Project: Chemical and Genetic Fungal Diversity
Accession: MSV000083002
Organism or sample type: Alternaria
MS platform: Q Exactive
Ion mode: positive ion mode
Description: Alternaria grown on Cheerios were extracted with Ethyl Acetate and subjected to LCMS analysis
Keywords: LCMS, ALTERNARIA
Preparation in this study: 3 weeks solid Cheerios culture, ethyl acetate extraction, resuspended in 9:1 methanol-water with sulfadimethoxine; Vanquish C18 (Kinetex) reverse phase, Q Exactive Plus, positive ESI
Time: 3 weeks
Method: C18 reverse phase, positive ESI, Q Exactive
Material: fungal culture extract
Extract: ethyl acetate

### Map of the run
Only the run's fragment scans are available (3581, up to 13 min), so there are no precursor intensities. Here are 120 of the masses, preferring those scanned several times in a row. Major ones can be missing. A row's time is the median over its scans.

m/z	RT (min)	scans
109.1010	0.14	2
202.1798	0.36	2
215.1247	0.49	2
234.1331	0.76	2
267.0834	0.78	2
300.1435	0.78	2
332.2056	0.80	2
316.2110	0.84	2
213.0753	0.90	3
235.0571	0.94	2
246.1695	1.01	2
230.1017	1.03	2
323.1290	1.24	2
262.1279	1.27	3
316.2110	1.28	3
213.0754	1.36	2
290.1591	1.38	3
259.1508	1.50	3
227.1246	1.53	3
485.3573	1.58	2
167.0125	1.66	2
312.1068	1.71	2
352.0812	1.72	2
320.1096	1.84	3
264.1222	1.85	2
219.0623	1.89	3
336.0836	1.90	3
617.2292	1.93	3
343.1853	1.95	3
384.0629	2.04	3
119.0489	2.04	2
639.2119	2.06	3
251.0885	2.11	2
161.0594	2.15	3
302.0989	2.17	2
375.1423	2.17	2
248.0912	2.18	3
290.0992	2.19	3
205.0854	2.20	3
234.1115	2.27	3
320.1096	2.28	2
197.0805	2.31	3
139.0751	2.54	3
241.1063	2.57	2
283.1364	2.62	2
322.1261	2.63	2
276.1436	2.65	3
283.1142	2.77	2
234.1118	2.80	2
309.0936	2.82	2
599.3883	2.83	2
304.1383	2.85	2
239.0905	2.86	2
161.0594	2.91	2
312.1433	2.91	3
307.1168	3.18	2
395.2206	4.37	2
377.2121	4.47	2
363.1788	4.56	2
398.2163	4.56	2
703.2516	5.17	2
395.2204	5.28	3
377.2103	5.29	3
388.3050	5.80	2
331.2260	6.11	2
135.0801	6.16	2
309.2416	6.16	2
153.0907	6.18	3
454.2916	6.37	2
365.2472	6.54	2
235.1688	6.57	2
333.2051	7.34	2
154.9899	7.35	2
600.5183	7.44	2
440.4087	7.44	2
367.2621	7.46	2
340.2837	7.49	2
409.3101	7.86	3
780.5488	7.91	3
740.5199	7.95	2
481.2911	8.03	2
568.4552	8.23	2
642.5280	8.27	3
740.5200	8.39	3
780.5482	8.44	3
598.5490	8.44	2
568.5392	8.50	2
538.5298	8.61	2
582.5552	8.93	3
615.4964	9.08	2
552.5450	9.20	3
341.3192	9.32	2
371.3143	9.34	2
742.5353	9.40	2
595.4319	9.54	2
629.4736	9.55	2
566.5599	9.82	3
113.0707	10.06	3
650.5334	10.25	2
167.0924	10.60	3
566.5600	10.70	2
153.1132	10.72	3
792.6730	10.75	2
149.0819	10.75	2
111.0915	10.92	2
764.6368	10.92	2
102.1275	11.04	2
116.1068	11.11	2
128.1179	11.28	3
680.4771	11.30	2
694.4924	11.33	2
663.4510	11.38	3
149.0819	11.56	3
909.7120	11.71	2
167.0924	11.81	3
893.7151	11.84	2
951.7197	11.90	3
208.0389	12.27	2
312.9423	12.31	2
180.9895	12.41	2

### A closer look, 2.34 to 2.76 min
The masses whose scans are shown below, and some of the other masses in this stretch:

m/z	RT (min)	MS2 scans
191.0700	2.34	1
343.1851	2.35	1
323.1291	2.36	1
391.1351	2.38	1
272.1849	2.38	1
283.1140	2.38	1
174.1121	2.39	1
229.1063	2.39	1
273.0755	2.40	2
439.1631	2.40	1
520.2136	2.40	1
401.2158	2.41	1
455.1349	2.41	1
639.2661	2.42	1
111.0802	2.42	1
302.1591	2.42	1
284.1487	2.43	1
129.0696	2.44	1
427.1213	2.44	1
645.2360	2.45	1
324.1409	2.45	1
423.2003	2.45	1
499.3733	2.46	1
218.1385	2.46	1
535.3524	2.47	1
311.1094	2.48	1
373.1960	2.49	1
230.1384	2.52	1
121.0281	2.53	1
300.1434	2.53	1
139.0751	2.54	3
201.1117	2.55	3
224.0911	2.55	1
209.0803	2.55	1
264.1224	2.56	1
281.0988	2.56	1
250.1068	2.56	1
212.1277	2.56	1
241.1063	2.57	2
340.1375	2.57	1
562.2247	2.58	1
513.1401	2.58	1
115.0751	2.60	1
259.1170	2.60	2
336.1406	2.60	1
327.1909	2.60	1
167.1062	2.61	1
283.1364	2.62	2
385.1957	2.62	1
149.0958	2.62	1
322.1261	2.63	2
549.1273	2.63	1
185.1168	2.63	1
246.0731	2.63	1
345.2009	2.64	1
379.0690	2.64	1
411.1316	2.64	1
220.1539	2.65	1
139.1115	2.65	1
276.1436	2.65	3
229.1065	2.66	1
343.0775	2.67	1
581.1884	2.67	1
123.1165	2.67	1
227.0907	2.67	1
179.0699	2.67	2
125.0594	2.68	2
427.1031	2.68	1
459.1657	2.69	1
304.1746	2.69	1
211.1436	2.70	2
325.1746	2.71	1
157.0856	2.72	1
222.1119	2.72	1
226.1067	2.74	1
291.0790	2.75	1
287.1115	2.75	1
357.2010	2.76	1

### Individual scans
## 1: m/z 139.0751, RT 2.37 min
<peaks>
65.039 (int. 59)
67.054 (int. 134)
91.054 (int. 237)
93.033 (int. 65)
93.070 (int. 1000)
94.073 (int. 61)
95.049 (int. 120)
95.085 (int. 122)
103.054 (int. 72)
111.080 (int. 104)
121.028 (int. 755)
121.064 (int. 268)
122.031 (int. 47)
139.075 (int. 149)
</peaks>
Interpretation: Ion formula C8H11O2+; adduct and structure open.
Peak formulas, by exact mass:
- m/z 139.075 C8H11O2+ precursor
- m/z 121.064 C8H9O+ loss of H2O
- m/z 111.080 C7H11O+ loss of CO
- m/z 103.054 C8H7+ loss of 2 H2O
- m/z 95.085 C7H11+ loss of CO2
- m/z 95.049 C6H7O+ loss of C2H4O
- m/z 93.070 C7H9+ loss of CH2O2
- m/z 93.033 C6H5O+ loss of C2H6O
- m/z 91.054 C7H7+ loss of CH4O2
- m/z 67.054 C5H7+ loss of C3H4O2
- m/z 65.039 C5H5+ loss of C3H6O2

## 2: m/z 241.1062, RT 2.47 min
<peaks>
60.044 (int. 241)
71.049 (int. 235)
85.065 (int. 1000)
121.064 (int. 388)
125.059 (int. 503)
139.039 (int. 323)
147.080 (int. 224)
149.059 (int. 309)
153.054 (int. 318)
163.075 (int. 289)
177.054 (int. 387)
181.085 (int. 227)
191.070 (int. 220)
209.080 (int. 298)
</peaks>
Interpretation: Ion C12H17O5+, likely [M+H]+ of C12H16O5; structure open.
Peak formulas, by exact mass:
- m/z 209.080 C11H13O4+ loss of CH4O
- m/z 191.070 C11H11O3+
- m/z 181.085 C10H13O3+ loss of C2H4O2
- m/z 177.054 C10H9O3+
- m/z 163.075 C10H11O2+ loss of C2H6O3
- m/z 153.054 C8H9O3+ loss of C4H8O2
- m/z 149.059 C9H9O2+ loss of C3H8O3
- m/z 147.080 C10H11O+ loss of C2H6O4
- m/z 139.039 C7H7O3+ loss of C5H10O2
- m/z 125.059 C7H9O2+ loss of C5H8O3
- m/z 121.064 C8H9O+ loss of C4H8O4
- m/z 85.065 C5H9O+ loss of C7H8O4
- m/z 71.049 C4H7O+ loss of C8H10O4

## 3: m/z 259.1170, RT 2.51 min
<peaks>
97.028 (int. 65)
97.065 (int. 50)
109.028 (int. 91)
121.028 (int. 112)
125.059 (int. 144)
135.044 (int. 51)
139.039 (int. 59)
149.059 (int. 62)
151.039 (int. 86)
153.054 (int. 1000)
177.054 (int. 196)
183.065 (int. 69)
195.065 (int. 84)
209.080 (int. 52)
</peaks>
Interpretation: Ion C12H19O6+, likely [M+H]+ of C12H18O6; structure open.
Peak formulas, by exact mass:
- m/z 209.080 C11H13O4+
- m/z 195.065 C10H11O4+
- m/z 183.065 C9H11O4+ loss of C3H8O2
- m/z 177.054 C10H9O3+
- m/z 153.054 C8H9O3+ loss of C4H10O3
- m/z 149.059 C9H9O2+
- m/z 139.039 C7H7O3+ loss of C5H12O3
- m/z 135.044 C8H7O2+
- m/z 125.059 C7H9O2+ loss of C5H10O4
- m/z 121.028 C7H5O2+
- m/z 109.028 C6H5O2+ loss of C6H14O4
- m/z 97.065 C6H9O+ loss of C6H10O5
- m/z 97.028 C5H5O2+ loss of C7H14O4
Chance of each structure for C12H18O6 [M+H]+:
- COC(=O)C1=COC(C)C2C1C(O)C(O)C2(C)O: 8%
- COC(=O)C1=COC(O)C2C(C)OC(OC)CC12 (in silico): 6%
- Murranolide A, COC(CC1(OC)C=CC(=O)O1)C1OC1C(C)O: 4%
- other: 82%

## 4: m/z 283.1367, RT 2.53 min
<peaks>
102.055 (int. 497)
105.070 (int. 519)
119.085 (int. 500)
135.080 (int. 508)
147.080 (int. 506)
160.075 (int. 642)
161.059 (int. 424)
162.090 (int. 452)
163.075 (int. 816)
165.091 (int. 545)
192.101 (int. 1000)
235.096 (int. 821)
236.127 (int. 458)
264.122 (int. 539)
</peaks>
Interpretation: Low-mass fragments fit 165.091 C10H13O2+, 135.080 C9H11O+, 119.085 C9H11+, 105.070 C8H9+, 102.055 C4H8NO2+. No confident formula. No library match.

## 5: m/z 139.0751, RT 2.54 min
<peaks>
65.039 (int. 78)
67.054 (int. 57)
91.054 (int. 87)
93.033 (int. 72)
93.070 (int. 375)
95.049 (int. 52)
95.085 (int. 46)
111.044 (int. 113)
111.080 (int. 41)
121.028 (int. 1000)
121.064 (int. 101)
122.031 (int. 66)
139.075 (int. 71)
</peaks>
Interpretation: Ion formula C8H11O2+; adduct and structure open. Some main peaks are unassigned, so the spectrum may be mixed.

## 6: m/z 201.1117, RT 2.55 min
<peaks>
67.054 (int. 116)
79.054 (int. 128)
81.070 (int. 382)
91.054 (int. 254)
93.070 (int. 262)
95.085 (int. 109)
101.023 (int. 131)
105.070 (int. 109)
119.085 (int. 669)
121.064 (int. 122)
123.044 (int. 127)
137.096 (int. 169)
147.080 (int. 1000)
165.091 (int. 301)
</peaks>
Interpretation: Ion C10H17O4+, likely [M+H]+ of C10H16O4; structure open.
Peak formulas, by exact mass:
- m/z 165.091 C10H13O2+ loss of 2 H2O
- m/z 147.080 C10H11O+ loss of 3 H2O
- m/z 137.096 C9H13O+ loss of CH2O2 + H2O
- m/z 123.044 C7H7O2+
- m/z 121.064 C8H9O+
- m/z 119.085 C9H11+
- m/z 105.070 C8H9+
- m/z 101.023 C4H5O3+ loss of C6H12O
- m/z 95.085 C7H11+ loss of C3H6O4
- m/z 93.070 C7H9+ loss of C3H8O4
- m/z 91.054 C7H7+
- m/z 81.070 C6H9+ loss of C4H8O4
- m/z 79.054 C6H7+ loss of C4H10O4
- m/z 67.054 C5H7+ loss of C5H10O4

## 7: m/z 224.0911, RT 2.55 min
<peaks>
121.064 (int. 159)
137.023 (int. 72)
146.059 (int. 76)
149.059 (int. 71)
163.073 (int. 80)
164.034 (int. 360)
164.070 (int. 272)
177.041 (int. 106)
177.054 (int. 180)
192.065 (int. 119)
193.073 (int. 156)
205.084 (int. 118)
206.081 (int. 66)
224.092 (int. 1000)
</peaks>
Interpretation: Ion formula C11H14NO4+; adduct and structure open.
Peak formulas, by exact mass:
- m/z 224.092 C11H14NO4+ precursor
- m/z 206.081 C11H12NO3+ loss of H2O
- m/z 193.073 C10H11NO3+•
- m/z 192.065 C10H10NO3+ loss of CH4O
- m/z 177.054 C10H9O3+ loss of CH5NO
- m/z 177.041 C9H7NO3+•
- m/z 164.070 C9H10NO2+ loss of C2H4O2
- m/z 164.034 C8H6NO3+ loss of C3H8O
- m/z 149.059 C9H9O2+ loss of C2H5NO2
- m/z 146.059 C9H8NO+ loss of C2H6O3
- m/z 137.023 C7H5O3+ loss of C4H9NO
- m/z 121.064 C8H9O+ loss of C3H5NO3

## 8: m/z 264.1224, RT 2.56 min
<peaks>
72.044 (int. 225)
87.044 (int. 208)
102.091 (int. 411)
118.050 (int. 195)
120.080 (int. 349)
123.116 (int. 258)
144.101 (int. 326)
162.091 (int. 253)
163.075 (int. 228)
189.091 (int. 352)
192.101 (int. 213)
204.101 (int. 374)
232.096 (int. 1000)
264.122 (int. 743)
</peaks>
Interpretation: Ion formula C14H18NO4+; adduct and structure open.
Peak formulas, by exact mass:
- m/z 264.122 C14H18NO4+ precursor
- m/z 232.096 C13H14NO3+ loss of CH4O
- m/z 204.101 C12H14NO2+ loss of C2H4O2
- m/z 192.101 C11H14NO2+ loss of C3H4O2
- m/z 189.091 C12H13O2+ loss of C2H5NO2
- m/z 163.075 C10H11O2+ loss of C4H7NO2
- m/z 162.091 C10H12NO+ loss of C4H6O3
- m/z 144.101 C7H14NO2+ loss of C7H4O2
- m/z 123.116 C9H15+ loss of C5H3NO4
- m/z 120.080 C8H10N+ loss of C6H8O4
- m/z 118.050 C4H8NO3+ loss of C10H10O
- m/z 102.091 C5H12NO+ loss of C9H6O3
- m/z 87.044 C4H7O2+ loss of C10H11NO2
- m/z 72.044 C3H6NO+ loss of C11H12O3

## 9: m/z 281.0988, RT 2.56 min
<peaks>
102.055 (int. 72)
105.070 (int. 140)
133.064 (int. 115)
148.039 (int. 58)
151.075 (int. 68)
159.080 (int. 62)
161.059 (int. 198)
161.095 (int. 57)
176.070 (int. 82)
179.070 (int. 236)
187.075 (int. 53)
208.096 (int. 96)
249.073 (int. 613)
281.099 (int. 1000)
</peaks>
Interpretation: Comes out with scan 3, and together they fit one molecule, C12H18O6, as [M+H]+ there and [M+Na]+ here. The ion is then C12H18NaO6+.
Peak formulas, by exact mass:
- m/z 281.099 C12H18NaO6+ precursor
- m/z 249.073 C11H14NaO5+ loss of CH4O
- m/z 187.075 C12H11O2+
- m/z 179.070 C10H11O3+
- m/z 161.095 C11H13O+
- m/z 161.059 C10H9O2+
- m/z 159.080 C11H11O+
- m/z 151.075 C9H11O2+ loss of C3H7NaO4
- m/z 133.064 C9H9O+
- m/z 105.070 C8H9+ loss of C4H9NaO6

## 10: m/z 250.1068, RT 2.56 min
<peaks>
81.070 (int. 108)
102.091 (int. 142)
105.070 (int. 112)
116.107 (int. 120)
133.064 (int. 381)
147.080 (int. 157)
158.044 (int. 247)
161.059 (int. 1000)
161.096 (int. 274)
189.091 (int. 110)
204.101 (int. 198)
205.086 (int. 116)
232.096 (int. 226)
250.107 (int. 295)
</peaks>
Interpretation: Ion formula C13H16NO4+; adduct and structure open.
Peak formulas, by exact mass:
- m/z 250.107 C13H16NO4+ precursor
- m/z 232.096 C13H14NO3+ loss of H2O
- m/z 205.086 C12H13O3+ loss of CH3NO
- m/z 204.101 C12H14NO2+ loss of CH2O2
- m/z 189.091 C12H13O2+ loss of CH3NO2
- m/z 161.096 C11H13O+ loss of C2H3NO3
- m/z 161.059 C10H9O2+ loss of C3H7NO2
- m/z 158.044 C6H8NO4+ loss of C7H8
- m/z 147.080 C10H11O+ loss of C3H5NO3
- m/z 133.064 C9H9O+ loss of C4H7NO3
- m/z 105.070 C8H9+ loss of C5H7NO4
- m/z 102.091 C5H12NO+ loss of C8H4O3
- m/z 81.070 C6H9+ loss of C7H7NO4

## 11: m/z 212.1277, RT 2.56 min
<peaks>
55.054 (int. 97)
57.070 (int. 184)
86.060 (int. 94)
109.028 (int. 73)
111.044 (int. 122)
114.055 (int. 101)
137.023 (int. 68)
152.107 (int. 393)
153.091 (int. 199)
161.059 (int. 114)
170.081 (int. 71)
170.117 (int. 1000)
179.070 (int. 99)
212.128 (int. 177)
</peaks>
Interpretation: Ion formula C11H18NO3+; adduct and structure open.
Peak formulas, by exact mass:
- m/z 212.128 C11H18NO3+ precursor
- m/z 170.117 C9H16NO2+ loss of C2H2O
- m/z 170.081 C8H12NO3+ loss of C3H6
- m/z 153.091 C9H13O2+ loss of C2H5NO
- m/z 152.107 C9H14NO+ loss of C2H4O2
- m/z 114.055 C5H8NO2+ loss of C6H10O
- m/z 111.044 C6H7O2+ loss of C5H11NO
- m/z 109.028 C6H5O2+ loss of C5H13NO
- m/z 86.060 C4H8NO+ loss of C7H10O2
- m/z 57.070 C4H9+ loss of C7H9NO3
- m/z 55.054 C4H7+ loss of C7H11NO3

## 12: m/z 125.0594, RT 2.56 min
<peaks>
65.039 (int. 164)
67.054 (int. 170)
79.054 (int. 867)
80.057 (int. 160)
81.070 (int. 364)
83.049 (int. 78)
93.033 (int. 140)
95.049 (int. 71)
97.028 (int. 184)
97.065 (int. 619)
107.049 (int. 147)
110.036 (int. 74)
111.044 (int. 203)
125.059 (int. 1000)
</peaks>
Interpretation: Ion formula C7H9O2+; adduct and structure open.
Peak formulas, by exact mass:
- m/z 125.059 C7H9O2+ precursor
- m/z 111.044 C6H7O2+ loss of CH2
- m/z 107.049 C7H7O+ loss of H2O
- m/z 97.065 C6H9O+ loss of CO
- m/z 97.028 C5H5O2+ loss of C2H4
- m/z 95.049 C6H7O+ loss of CH2O
- m/z 93.033 C6H5O+ loss of CH4O
- m/z 83.049 C5H7O+ loss of C2H2O
- m/z 81.070 C6H9+ loss of CO2
- m/z 79.054 C6H7+ loss of CH2O2
- m/z 67.054 C5H7+ loss of C2H2O2
- m/z 65.039 C5H5+ loss of C2H4O2

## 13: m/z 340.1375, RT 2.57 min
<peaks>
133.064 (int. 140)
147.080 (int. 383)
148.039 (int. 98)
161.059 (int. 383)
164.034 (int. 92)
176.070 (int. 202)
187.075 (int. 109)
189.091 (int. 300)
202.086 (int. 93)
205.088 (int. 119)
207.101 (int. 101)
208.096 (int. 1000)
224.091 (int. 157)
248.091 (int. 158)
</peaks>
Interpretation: Ion C16H22NO7+, likely [M+H]+ of C16H21NO7; structure open.
Peak formulas, by exact mass:
- m/z 248.091 C13H14NO4+ loss of C3H8O3
- m/z 224.091 C11H14NO4+ loss of C5H8O3
- m/z 208.096 C11H14NO3+ loss of C5H8O4
- m/z 207.101 C12H15O3+ loss of C4H7NO4
- m/z 205.088 C15H11N+•
- m/z 202.086 C12H12NO2+ loss of C4H10O5
- m/z 189.091 C12H13O2+ loss of C4H9NO5
- m/z 187.075 C12H11O2+ loss of C4H11NO5
- m/z 176.070 C10H10NO2+ loss of C6H12O5
- m/z 164.034 C8H6NO3+ loss of C8H16O4
- m/z 161.059 C10H9O2+ loss of C6H13NO5
- m/z 148.039 C8H6NO2+ loss of C8H16O5
- m/z 147.080 C10H11O+ loss of C6H11NO6
- m/z 133.064 C9H9O+

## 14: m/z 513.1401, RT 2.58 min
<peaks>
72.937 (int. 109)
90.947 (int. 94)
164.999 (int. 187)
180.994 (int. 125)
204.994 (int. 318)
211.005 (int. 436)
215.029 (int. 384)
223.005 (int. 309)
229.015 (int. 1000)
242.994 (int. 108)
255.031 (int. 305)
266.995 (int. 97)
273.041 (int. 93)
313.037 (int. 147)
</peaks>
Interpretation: No confident formula. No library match.

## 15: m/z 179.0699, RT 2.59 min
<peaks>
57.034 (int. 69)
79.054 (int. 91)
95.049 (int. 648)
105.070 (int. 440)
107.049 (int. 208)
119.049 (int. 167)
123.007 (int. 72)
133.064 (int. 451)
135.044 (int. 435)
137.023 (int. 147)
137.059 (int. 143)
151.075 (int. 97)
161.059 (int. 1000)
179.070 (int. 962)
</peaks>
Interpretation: Ion formula C10H11O3+; adduct and structure open.
Peak formulas, by exact mass:
- m/z 179.070 C10H11O3+ precursor
- m/z 161.059 C10H9O2+ loss of H2O
- m/z 151.075 C9H11O2+ loss of CO
- m/z 137.059 C8H9O2+ loss of C2H2O
- m/z 137.023 C7H5O3+ loss of C3H6
- m/z 135.044 C8H7O2+ loss of C2H4O
- m/z 133.064 C9H9O+ loss of CH2O2
- m/z 119.049 C8H7O+ loss of C2H4O2
- m/z 107.049 C7H7O+ loss of C3H4O2
- m/z 105.070 C8H9+ loss of C2H2O3
- m/z 95.049 C6H7O+ loss of C4H4O2
- m/z 79.054 C6H7+ loss of C4H4O3
- m/z 57.034 C3H5O+ loss of C7H6O2

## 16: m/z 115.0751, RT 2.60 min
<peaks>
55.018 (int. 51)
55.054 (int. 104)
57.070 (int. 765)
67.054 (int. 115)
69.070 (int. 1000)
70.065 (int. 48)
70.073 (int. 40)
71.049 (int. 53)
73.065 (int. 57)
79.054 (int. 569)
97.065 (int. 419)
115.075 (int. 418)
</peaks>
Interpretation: Ion formula C6H11O2+; adduct and structure open.
Peak formulas, by exact mass:
- m/z 115.075 C6H11O2+ precursor
- m/z 97.065 C6H9O+ loss of H2O
- m/z 79.054 C6H7+ loss of 2 H2O
- m/z 73.065 C4H9O+ loss of C2H2O
- m/z 71.049 C4H7O+ loss of C2H4O
- m/z 69.070 C5H9+ loss of CH2O2
- m/z 67.054 C5H7+ loss of CH4O2
- m/z 57.070 C4H9+ loss of C2H2O2
- m/z 55.054 C4H7+ loss of C2H4O2
- m/z 55.018 C3H3O+ loss of C3H8O

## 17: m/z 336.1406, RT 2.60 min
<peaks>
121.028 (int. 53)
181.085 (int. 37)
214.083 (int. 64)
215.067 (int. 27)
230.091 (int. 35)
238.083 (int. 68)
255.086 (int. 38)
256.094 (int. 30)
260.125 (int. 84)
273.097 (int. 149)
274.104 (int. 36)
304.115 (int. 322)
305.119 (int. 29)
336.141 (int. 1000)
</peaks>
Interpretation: Ion C15H23NNaO6+, likely [M+Na]+ of C15H23NO6; structure open.
Peak formulas, by exact mass:
- m/z 336.141 C15H23NNaO6+ precursor
- m/z 304.115 C14H19NNaO5+ loss of CH4O
- m/z 274.104 C13H17NNaO4+ loss of C2H6O2
- m/z 260.125 C13H19NNaO3+ loss of C2H4O3
- m/z 255.086 C12H15O6+ loss of C3H8NNa
- m/z 230.091 C12H15NaO3+•
- m/z 215.067 C11H12NaO3+ loss of C4H11NO3
- m/z 214.083 C11H13NNaO2+ loss of C4H10O4
- m/z 181.085 C10H13O3+ loss of C5H10NNaO3
- m/z 121.028 C7H5O2+

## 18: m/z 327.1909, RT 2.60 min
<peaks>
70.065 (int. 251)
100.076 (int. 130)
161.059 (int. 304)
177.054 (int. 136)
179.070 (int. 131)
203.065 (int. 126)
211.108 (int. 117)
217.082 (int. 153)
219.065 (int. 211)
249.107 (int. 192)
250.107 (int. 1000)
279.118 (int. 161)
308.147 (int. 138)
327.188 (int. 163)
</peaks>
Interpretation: Low-mass fragments fit 100.076 C5H10NO+, 70.065 C4H8N+. Ranked ion formulas (unconfirmed): C16H27N2O5+ 0.22. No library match.

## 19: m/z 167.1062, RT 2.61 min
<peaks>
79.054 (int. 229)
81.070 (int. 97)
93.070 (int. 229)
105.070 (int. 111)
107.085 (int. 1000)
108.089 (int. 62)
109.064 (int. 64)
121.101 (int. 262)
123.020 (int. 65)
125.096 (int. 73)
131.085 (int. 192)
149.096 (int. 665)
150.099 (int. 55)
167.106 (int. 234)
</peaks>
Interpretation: Ion formula C10H15O2+; adduct and structure open.
Peak formulas, by exact mass:
- m/z 167.106 C10H15O2+ precursor
- m/z 149.096 C10H13O+ loss of H2O
- m/z 131.085 C10H11+ loss of 2 H2O
- m/z 125.096 C8H13O+ loss of C2H2O
- m/z 109.064 C7H9O+ loss of C3H6O
- m/z 107.085 C8H11+ loss of C2H4O2
- m/z 105.070 C8H9+ loss of C2H6O2
- m/z 93.070 C7H9+ loss of C3H6O2
- m/z 81.070 C6H9+ loss of C4H6O2
- m/z 79.054 C6H7+ loss of C4H8O2

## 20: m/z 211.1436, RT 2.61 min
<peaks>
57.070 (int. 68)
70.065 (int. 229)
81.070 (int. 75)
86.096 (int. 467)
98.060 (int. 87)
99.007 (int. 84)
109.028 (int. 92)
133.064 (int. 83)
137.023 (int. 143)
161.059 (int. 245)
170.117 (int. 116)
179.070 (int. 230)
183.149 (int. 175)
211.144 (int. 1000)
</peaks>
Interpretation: Ion formula C11H19N2O2+; adduct and structure open. Likely class: Carboxylic acids and derivatives.
Peak formulas, by exact mass:
- m/z 211.144 C11H19N2O2+ precursor
- m/z 183.149 C10H19N2O+ loss of CO
- m/z 170.117 C9H16NO2+ loss of C2H3N
- m/z 133.064 C9H9O+
- m/z 109.028 C6H5O2+ loss of C5H14N2
- m/z 98.060 C5H8NO+ loss of C6H11NO
- m/z 86.096 C5H12N+ loss of C6H7NO2
- m/z 81.070 C6H9+ loss of C5H10N2O2
- m/z 70.065 C4H8N+ loss of C7H11NO2
- m/z 57.070 C4H9+ loss of C7H10N2O2
Chance of each structure for C11H18N2O2 [M+H]+:
- Cyclo(proline-leucine), CC(C)CC1NC(=O)C2CCCN2C1=O: 26%
- other: 74%

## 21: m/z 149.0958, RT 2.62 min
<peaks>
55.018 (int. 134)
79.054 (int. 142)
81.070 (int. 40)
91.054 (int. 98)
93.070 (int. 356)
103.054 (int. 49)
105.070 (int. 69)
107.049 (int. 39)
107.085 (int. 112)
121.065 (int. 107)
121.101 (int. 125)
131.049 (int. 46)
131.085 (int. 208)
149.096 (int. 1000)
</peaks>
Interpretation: Ion formula C10H13O+; adduct and structure open.
Peak formulas, by exact mass:
- m/z 149.096 C10H13O+ precursor
- m/z 131.085 C10H11+ loss of H2O
- m/z 121.065 C8H9O+ loss of C2H4
- m/z 107.085 C8H11+ loss of C2H2O
- m/z 107.049 C7H7O+ loss of C3H6
- m/z 105.070 C8H9+ loss of C2H4O
- m/z 103.054 C8H7+ loss of C2H6O
- m/z 93.070 C7H9+ loss of C3H4O
- m/z 91.054 C7H7+ loss of C3H6O
- m/z 81.070 C6H9+ loss of C4H4O
- m/z 79.054 C6H7+ loss of C4H6O
- m/z 55.018 C3H3O+ loss of C7H10

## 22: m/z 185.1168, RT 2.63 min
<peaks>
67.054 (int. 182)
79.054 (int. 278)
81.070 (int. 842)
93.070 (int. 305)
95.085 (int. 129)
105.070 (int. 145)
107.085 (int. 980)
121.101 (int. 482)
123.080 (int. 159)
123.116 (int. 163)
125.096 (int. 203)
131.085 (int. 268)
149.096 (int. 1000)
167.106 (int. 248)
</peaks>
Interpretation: Ion C10H17O3+, likely [M+H]+ of C10H16O3; structure open.
Peak formulas, by exact mass:
- m/z 167.106 C10H15O2+ loss of H2O
- m/z 149.096 C10H13O+ loss of 2 H2O
- m/z 131.085 C10H11+ loss of 3 H2O
- m/z 125.096 C8H13O+ loss of C2H4O2
- m/z 123.116 C9H15+ loss of CH2O3
- m/z 123.080 C8H11O+ loss of C2H6O2
- m/z 107.085 C8H11+ loss of C2H6O3
- m/z 105.070 C8H9+
- m/z 95.085 C7H11+ loss of C3H6O3
- m/z 93.070 C7H9+ loss of C3H8O3
- m/z 81.070 C6H9+ loss of C4H8O3
- m/z 79.054 C6H7+ loss of C4H10O3
- m/z 67.054 C5H7+ loss of C5H10O3

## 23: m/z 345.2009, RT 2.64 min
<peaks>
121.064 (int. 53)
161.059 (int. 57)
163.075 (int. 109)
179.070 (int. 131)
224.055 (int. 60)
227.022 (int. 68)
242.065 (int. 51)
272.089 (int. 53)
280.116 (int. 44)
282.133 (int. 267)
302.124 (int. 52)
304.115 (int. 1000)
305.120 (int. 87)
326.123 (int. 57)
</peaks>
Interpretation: Ion formula C16H29N2O6+; adduct and structure open. This ion alone may not settle the call. Some main peaks are unassigned, so the spectrum may be mixed.

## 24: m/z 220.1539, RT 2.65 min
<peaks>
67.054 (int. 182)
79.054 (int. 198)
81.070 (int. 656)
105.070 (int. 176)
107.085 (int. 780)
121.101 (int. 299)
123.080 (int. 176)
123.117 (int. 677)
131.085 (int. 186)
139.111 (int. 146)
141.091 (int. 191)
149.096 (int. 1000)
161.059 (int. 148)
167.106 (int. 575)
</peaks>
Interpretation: Ion C10H22NO4+, likely [M+NH4]+ of C10H18O4; structure open.
Peak formulas, by exact mass:
- m/z 167.106 C10H15O2+ loss of 2 H2O + NH3
- m/z 149.096 C10H13O+
- m/z 141.091 C8H13O2+
- m/z 139.111 C9H15O+
- m/z 131.085 C10H11+
- m/z 123.117 C9H15+
- m/z 123.080 C8H11O+
- m/z 107.085 C8H11+
- m/z 105.070 C8H9+
- m/z 81.070 C6H9+
- m/z 79.054 C6H7+
- m/z 67.054 C5H7+

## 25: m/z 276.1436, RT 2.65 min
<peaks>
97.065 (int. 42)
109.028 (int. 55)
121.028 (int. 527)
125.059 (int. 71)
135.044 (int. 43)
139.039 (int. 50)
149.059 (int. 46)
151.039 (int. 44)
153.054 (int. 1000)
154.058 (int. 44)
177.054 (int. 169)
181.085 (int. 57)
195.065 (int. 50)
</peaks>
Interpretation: Comes out with scan 3, and together they fit one molecule, C12H18O6, as [M+H]+ there and [M+NH4]+ here. Going by this scan only: Probably not a sample metabolite as such: calcium adduct ion, CaC7H25N4O3Na+.

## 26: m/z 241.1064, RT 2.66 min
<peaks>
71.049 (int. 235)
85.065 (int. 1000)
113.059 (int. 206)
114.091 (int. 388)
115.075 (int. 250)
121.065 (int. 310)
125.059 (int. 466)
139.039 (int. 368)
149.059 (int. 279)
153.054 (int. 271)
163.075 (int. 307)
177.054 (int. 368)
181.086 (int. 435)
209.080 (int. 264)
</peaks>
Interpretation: Appears at about the same time as scan 3, and the two masses fit one molecule, C12H18O6, as [M+H]+ there and [M+H-H2O]+ here. So this ion is probably C12H17O5+.
Peak formulas, by exact mass:
- m/z 209.080 C11H13O4+ loss of CH4O
- m/z 181.086 C10H13O3+ loss of C2H4O2
- m/z 177.054 C10H9O3+
- m/z 163.075 C10H11O2+ loss of C2H6O3
- m/z 153.054 C8H9O3+ loss of C4H8O2
- m/z 149.059 C9H9O2+ loss of C3H8O3
- m/z 139.039 C7H7O3+ loss of C5H10O2
- m/z 125.059 C7H9O2+ loss of C5H8O3
- m/z 121.065 C8H9O+ loss of C4H8O4
- m/z 115.075 C6H11O2+ loss of C6H6O3
- m/z 113.059 C6H9O2+ loss of C6H8O3
- m/z 85.065 C5H9O+ loss of C7H8O4
- m/z 71.049 C4H7O+ loss of C8H10O4

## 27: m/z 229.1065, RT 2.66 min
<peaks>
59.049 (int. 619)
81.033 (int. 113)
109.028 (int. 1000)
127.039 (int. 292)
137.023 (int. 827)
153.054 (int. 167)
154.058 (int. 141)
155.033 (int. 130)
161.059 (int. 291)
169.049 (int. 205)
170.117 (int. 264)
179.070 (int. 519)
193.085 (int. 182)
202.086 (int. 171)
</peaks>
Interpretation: Ion C11H17O5+, likely [M+H]+ of C11H16O5; structure open.
Peak formulas, by exact mass:
- m/z 193.085 C11H13O3+ loss of 2 H2O
- m/z 179.070 C10H11O3+
- m/z 169.049 C8H9O4+ loss of C3H8O
- m/z 161.059 C10H9O2+
- m/z 155.033 C7H7O4+ loss of C4H10O
- m/z 153.054 C8H9O3+ loss of C3H8O2
- m/z 127.039 C6H7O3+ loss of C5H10O2
- m/z 109.028 C6H5O2+ loss of C5H12O3
- m/z 81.033 C5H5O+ loss of C6H12O4
- m/z 59.049 C3H7O+ loss of C8H10O4

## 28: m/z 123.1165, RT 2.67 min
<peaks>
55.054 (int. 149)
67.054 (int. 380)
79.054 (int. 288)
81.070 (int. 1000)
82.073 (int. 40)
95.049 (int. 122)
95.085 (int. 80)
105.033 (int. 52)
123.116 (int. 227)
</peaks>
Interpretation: Ion formula C9H15+; adduct and structure open.
Peak formulas, by exact mass:
- m/z 123.116 C9H15+ precursor
- m/z 95.085 C7H11+ loss of C2H4
- m/z 81.070 C6H9+ loss of C3H6
- m/z 79.054 C6H7+ loss of C3H8
- m/z 67.054 C5H7+ loss of C4H8
- m/z 55.054 C4H7+ loss of C5H8

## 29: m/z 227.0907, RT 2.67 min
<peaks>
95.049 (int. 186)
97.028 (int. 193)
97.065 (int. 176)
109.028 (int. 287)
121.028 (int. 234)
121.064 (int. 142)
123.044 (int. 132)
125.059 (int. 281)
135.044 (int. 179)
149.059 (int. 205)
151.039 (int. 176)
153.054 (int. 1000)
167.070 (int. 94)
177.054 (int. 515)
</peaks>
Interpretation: Ion C11H15O5+, likely [M+H]+ of C11H14O5; structure open.
Peak formulas, by exact mass:
- m/z 177.054 C10H9O3+
- m/z 167.070 C9H11O3+ loss of C2H4O2
- m/z 153.054 C8H9O3+ loss of C3H6O2
- m/z 151.039 C8H7O3+ loss of C3H8O2
- m/z 149.059 C9H9O2+ loss of C2H6O3
- m/z 135.044 C8H7O2+ loss of C3H8O3
- m/z 125.059 C7H9O2+ loss of C4H6O3
- m/z 123.044 C7H7O2+ loss of C4H8O3
- m/z 121.064 C8H9O+ loss of C3H6O4
- m/z 121.028 C7H5O2+ loss of C4H10O3
- m/z 109.028 C6H5O2+ loss of C5H10O3
- m/z 97.065 C6H9O+ loss of C5H6O4
- m/z 97.028 C5H5O2+ loss of C6H10O3
- m/z 95.049 C6H7O+ loss of C5H8O4
Chance of each structure for C11H14O5 [M+H]+:
- Sarracenin, COC(=O)C1=COC2OC3CC1C2C(C)O3: 18%
- COC(=O)C1=COC(C)C2COC(=O)CC12: 6%
- COC(=O)C1=COC2OC3OC(C)CC2C13: 4%
- other: 72%

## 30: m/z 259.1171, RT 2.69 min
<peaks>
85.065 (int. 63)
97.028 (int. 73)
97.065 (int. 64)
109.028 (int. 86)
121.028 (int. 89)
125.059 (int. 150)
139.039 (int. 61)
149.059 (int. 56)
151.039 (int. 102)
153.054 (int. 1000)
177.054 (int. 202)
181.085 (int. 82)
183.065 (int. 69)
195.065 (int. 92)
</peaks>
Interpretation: Ion C12H19O6+, likely [M+H]+ of C12H18O6; structure open.
Peak formulas, by exact mass:
- m/z 195.065 C10H11O4+
- m/z 183.065 C9H11O4+ loss of C3H8O2
- m/z 181.085 C10H13O3+ loss of C2H6O3
- m/z 177.054 C10H9O3+
- m/z 153.054 C8H9O3+ loss of C4H10O3
- m/z 149.059 C9H9O2+
- m/z 139.039 C7H7O3+ loss of C5H12O3
- m/z 125.059 C7H9O2+ loss of C5H10O4
- m/z 121.028 C7H5O2+
- m/z 109.028 C6H5O2+ loss of C6H14O4
- m/z 97.065 C6H9O+ loss of C6H10O5
- m/z 97.028 C5H5O2+ loss of C7H14O4
- m/z 85.065 C5H9O+ loss of C7H10O5
Chance of each structure for C12H18O6 [M+H]+:
- COC(=O)C1=COC(C)C2C1C(O)C(O)C2(C)O: 8%
- COC(=O)C1=COC(O)C2C(C)OC(OC)CC12 (in silico): 6%
- Murranolide A, COC(CC1(OC)C=CC(=O)O1)C1OC1C(C)O: 4%
- other: 82%

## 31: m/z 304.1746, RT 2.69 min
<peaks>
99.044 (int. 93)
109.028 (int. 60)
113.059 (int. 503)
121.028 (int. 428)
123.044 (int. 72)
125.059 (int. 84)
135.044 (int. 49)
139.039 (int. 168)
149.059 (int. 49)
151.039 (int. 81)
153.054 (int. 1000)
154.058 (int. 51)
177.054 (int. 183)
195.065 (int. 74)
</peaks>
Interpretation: Ion C14H26NO6+, likely [M+NH4]+ of C14H22O6; structure open.
Peak formulas, by exact mass:
- m/z 153.054 C8H9O3+
- m/z 151.039 C8H7O3+
- m/z 149.059 C9H9O2+
- m/z 139.039 C7H7O3+
- m/z 135.044 C8H7O2+
- m/z 125.059 C7H9O2+ loss of C7H17NO4
- m/z 123.044 C7H7O2+
- m/z 121.028 C7H5O2+
- m/z 113.059 C6H9O2+ loss of C8H17NO4
- m/z 109.028 C6H5O2+
- m/z 99.044 C5H7O2+

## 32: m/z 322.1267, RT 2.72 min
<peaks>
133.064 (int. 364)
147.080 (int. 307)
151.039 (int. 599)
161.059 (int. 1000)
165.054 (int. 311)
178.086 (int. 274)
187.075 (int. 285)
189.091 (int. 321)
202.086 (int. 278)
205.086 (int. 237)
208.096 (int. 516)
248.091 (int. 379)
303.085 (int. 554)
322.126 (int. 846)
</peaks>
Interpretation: Appears at about the same time as scan 13, and together they fit one molecule, C16H21NO7, as [M+H]+ there and [M+H-H2O]+ here. That would make the ion C16H20NO6+.
Peak formulas, by exact mass:
- m/z 322.126 C16H20NO6+ precursor
- m/z 248.091 C13H14NO4+ loss of C3H6O2
- m/z 208.096 C11H14NO3+ loss of C5H6O3
- m/z 205.086 C12H13O3+ loss of C4H7NO3
- m/z 202.086 C12H12NO2+ loss of C4H8O4
- m/z 189.091 C12H13O2+ loss of C4H7NO4
- m/z 187.075 C12H11O2+ loss of C4H9NO4
- m/z 178.086 C10H12NO2+ loss of C6H8O4
- m/z 165.054 C9H9O3+ loss of C7H11NO3
- m/z 161.059 C10H9O2+ loss of C6H11NO4
- m/z 151.039 C8H7O3+ loss of C8H13NO3
- m/z 147.080 C10H11O+ loss of C6H9NO5
- m/z 133.064 C9H9O+ loss of C7H11NO5

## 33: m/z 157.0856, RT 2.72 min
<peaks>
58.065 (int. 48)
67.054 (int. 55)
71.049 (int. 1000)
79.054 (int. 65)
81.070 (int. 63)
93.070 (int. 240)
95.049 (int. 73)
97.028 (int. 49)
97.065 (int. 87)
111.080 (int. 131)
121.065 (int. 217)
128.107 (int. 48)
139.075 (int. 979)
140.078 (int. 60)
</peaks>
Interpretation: Ion formula C8H13O3+; adduct and structure open.
Peak formulas, by exact mass:
- m/z 139.075 C8H11O2+ loss of H2O
- m/z 121.065 C8H9O+ loss of 2 H2O
- m/z 111.080 C7H11O+ loss of CH2O2
- m/z 97.065 C6H9O+ loss of C2H4O2
- m/z 97.028 C5H5O2+ loss of C3H8O
- m/z 95.049 C6H7O+ loss of C2H6O2
- m/z 93.070 C7H9+ loss of CH2O2 + H2O
- m/z 81.070 C6H9+ loss of C2H4O3
- m/z 79.054 C6H7+ loss of C2H6O3
- m/z 71.049 C4H7O+ loss of C4H6O2
- m/z 67.054 C5H7+ loss of C3H6O3

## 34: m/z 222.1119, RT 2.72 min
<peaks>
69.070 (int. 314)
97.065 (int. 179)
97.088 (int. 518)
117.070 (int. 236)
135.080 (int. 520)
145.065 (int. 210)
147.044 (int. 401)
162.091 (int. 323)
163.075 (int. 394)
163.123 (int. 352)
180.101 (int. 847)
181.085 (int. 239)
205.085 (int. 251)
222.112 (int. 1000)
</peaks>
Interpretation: Ion formula C12H16NO3+; adduct and structure open.
Peak formulas, by exact mass:
- m/z 222.112 C12H16NO3+ precursor
- m/z 205.085 C12H13O3+ loss of NH3
- m/z 181.085 C10H13O3+ loss of C2H3N
- m/z 180.101 C10H14NO2+ loss of C2H2O
- m/z 163.075 C10H11O2+ loss of C2H5NO
- m/z 162.091 C10H12NO+ loss of C2H4O2
- m/z 147.044 C9H7O2+ loss of C3H9NO
- m/z 145.065 C10H9O+ loss of C2H7NO2
- m/z 135.080 C9H11O+ loss of C3H5NO2
- m/z 117.070 C9H9+ loss of C3H7NO3
- m/z 97.065 C6H9O+ loss of C6H7NO2
- m/z 69.070 C5H9+ loss of C7H7NO3

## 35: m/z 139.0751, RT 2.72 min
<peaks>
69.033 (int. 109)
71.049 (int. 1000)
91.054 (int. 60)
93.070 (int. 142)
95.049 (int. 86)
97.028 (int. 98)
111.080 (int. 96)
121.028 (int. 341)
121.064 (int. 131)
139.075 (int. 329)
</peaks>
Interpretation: [M+H]+ of C8H10O2, probably CCCC(=O)c1ccco1. Likely class: Organooxygen compounds.
Peak formulas, by exact mass:
- m/z 139.075 C8H11O2+ precursor
- m/z 121.064 C8H9O+ loss of H2O
- m/z 111.080 C7H11O+ loss of CO
- m/z 97.028 C5H5O2+ loss of C3H6
- m/z 95.049 C6H7O+ loss of C2H4O
- m/z 93.070 C7H9+ loss of CH2O2
- m/z 91.054 C7H7+ loss of CH4O2
- m/z 71.049 C4H7O+ loss of C4H4O
- m/z 69.033 C4H5O+ loss of C4H6O
Chance of each structure for C8H10O2 [M+H]+:
- CCCC(=O)c1ccco1: 74%
- 1-(furan-3-yl)butan-1-one, CCCC(=O)c1ccoc1: 3%
- other: 23%

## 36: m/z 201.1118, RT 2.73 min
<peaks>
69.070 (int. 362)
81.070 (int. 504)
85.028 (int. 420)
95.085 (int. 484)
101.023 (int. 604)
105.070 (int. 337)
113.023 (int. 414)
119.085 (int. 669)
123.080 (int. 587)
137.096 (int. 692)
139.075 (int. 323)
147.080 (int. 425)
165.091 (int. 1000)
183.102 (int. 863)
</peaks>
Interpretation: Ion formula C10H17O4+; adduct and structure open.
Peak formulas, by exact mass:
- m/z 183.102 C10H15O3+ loss of H2O
- m/z 165.091 C10H13O2+ loss of 2 H2O
- m/z 147.080 C10H11O+ loss of 3 H2O
- m/z 139.075 C8H11O2+ loss of C2H6O2
- m/z 137.096 C9H13O+ loss of CH2O2 + H2O
- m/z 123.080 C8H11O+ loss of C2H6O3
- m/z 119.085 C9H11+
- m/z 113.023 C5H5O3+ loss of C5H12O
- m/z 105.070 C8H9+
- m/z 101.023 C4H5O3+ loss of C6H12O
- m/z 95.085 C7H11+ loss of C3H6O4
- m/z 85.028 C4H5O2+ loss of C6H12O2
- m/z 81.070 C6H9+ loss of C4H8O4
- m/z 69.070 C5H9+ loss of C5H8O4

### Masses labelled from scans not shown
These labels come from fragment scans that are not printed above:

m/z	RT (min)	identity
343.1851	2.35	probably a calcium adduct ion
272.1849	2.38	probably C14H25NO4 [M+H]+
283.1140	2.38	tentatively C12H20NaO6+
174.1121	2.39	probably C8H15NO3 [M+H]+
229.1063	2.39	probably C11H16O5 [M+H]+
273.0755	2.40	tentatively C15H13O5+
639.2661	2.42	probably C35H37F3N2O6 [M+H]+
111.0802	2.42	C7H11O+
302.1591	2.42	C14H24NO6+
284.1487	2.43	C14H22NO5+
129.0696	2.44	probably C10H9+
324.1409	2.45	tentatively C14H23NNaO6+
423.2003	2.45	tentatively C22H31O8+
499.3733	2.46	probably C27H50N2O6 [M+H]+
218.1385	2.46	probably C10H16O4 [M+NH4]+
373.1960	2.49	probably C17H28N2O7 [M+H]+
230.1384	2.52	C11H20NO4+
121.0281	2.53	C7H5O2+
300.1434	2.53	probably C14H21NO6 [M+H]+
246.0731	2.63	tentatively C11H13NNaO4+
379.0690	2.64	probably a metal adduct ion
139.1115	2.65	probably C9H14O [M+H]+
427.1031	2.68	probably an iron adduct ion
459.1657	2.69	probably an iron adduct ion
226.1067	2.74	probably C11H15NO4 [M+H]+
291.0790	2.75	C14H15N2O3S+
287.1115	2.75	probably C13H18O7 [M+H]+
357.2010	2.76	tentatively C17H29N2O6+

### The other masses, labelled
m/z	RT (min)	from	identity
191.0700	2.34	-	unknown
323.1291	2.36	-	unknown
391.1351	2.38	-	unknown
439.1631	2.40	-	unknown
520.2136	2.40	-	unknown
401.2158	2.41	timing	probably [2M+H]+ of the molecule that gives 218.1385 (C10H16O4)
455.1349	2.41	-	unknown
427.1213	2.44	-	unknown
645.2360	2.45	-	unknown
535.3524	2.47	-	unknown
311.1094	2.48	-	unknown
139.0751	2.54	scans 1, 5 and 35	likely CCCC(=O)c1ccco1, C8H10O2 [M+H]+
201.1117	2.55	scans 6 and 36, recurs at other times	probably C10H16O4 [M+H]+ (perhaps background, or a peak's tail)
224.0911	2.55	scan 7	C11H14NO4+
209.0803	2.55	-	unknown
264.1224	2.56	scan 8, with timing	probably [M+H-2H2O]+ of the molecule that gives 300.1434 (C14H21NO6)
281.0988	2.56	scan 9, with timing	probably [M+Na]+ of the molecule that gives 259.1170 (C12H18O6)
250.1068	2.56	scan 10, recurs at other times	C13H16NO4+ (perhaps background, or a peak's tail)
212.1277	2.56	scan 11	C11H18NO3+
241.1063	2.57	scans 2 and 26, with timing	probably [M+H-H2O]+ of the molecule that gives 259.1170 (C12H18O6)
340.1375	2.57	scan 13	probably C16H21NO7 [M+H]+
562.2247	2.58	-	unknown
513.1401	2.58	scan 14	unknown
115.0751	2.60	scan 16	C6H11O2+
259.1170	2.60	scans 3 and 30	probably C12H18O6 [M+H]+
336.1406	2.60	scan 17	probably C15H23NO6 [M+Na]+
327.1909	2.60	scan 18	unknown
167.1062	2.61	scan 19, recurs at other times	C10H15O2+ (perhaps background, or a peak's tail)
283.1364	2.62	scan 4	unknown
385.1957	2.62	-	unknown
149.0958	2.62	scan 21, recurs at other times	C10H13O+ (perhaps background, or a peak's tail)
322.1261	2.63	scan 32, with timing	probably [M+H-H2O]+ of the molecule that gives 340.1375 (C16H21NO7)
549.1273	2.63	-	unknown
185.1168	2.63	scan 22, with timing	probably [M+H-H2O]+ of the molecule that gives 220.1539 (C10H18O4)
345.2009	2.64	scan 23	probably C16H29N2O6+ (the spectrum may be mixed)
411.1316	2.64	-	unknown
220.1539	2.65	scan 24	probably C10H18O4 [M+NH4]+
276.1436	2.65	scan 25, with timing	probably [M+NH4]+ of the molecule that gives 259.1170 (C12H18O6)
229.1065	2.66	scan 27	probably C11H16O5 [M+H]+
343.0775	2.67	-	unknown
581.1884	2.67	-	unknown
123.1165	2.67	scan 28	C9H15+
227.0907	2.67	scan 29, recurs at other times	probably C11H14O5 [M+H]+ (perhaps background, or a peak's tail)
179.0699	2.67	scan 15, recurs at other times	C10H11O3+ (perhaps background, or a peak's tail)
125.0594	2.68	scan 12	C7H9O2+
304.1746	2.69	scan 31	probably C14H22O6 [M+NH4]+
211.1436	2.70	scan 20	C11H19N2O2+
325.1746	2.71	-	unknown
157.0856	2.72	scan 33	C8H13O3+
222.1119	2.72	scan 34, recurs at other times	C12H16NO3+ (perhaps background, or a peak's tail)

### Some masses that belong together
- At 2.46 min, 2 masses probably come from one molecule, C10H16O4: 218.1385 [M+NH4]+ and 401.2158 [2M+H]+.
- At 2.53 min, 2 masses probably come from one molecule, C14H21NO6: 300.1434 [M+H]+ and 264.1224 [M+H-2H2O]+.
- At 2.57 min, 2 masses probably come from one molecule, C16H21NO7: 340.1375 [M+H]+ and 322.1261 [M+H-H2O]+.
- At 2.60 min, 4 masses probably come from one molecule, C12H18O6: 259.1170 [M+H]+, 281.0988 [M+Na]+, 276.1436 [M+NH4]+ and 241.1063 [M+H-H2O]+.
- At 2.65 min, 2 masses probably come from one molecule, C10H18O4: 220.1539 [M+NH4]+ and 185.1168 [M+H-H2O]+.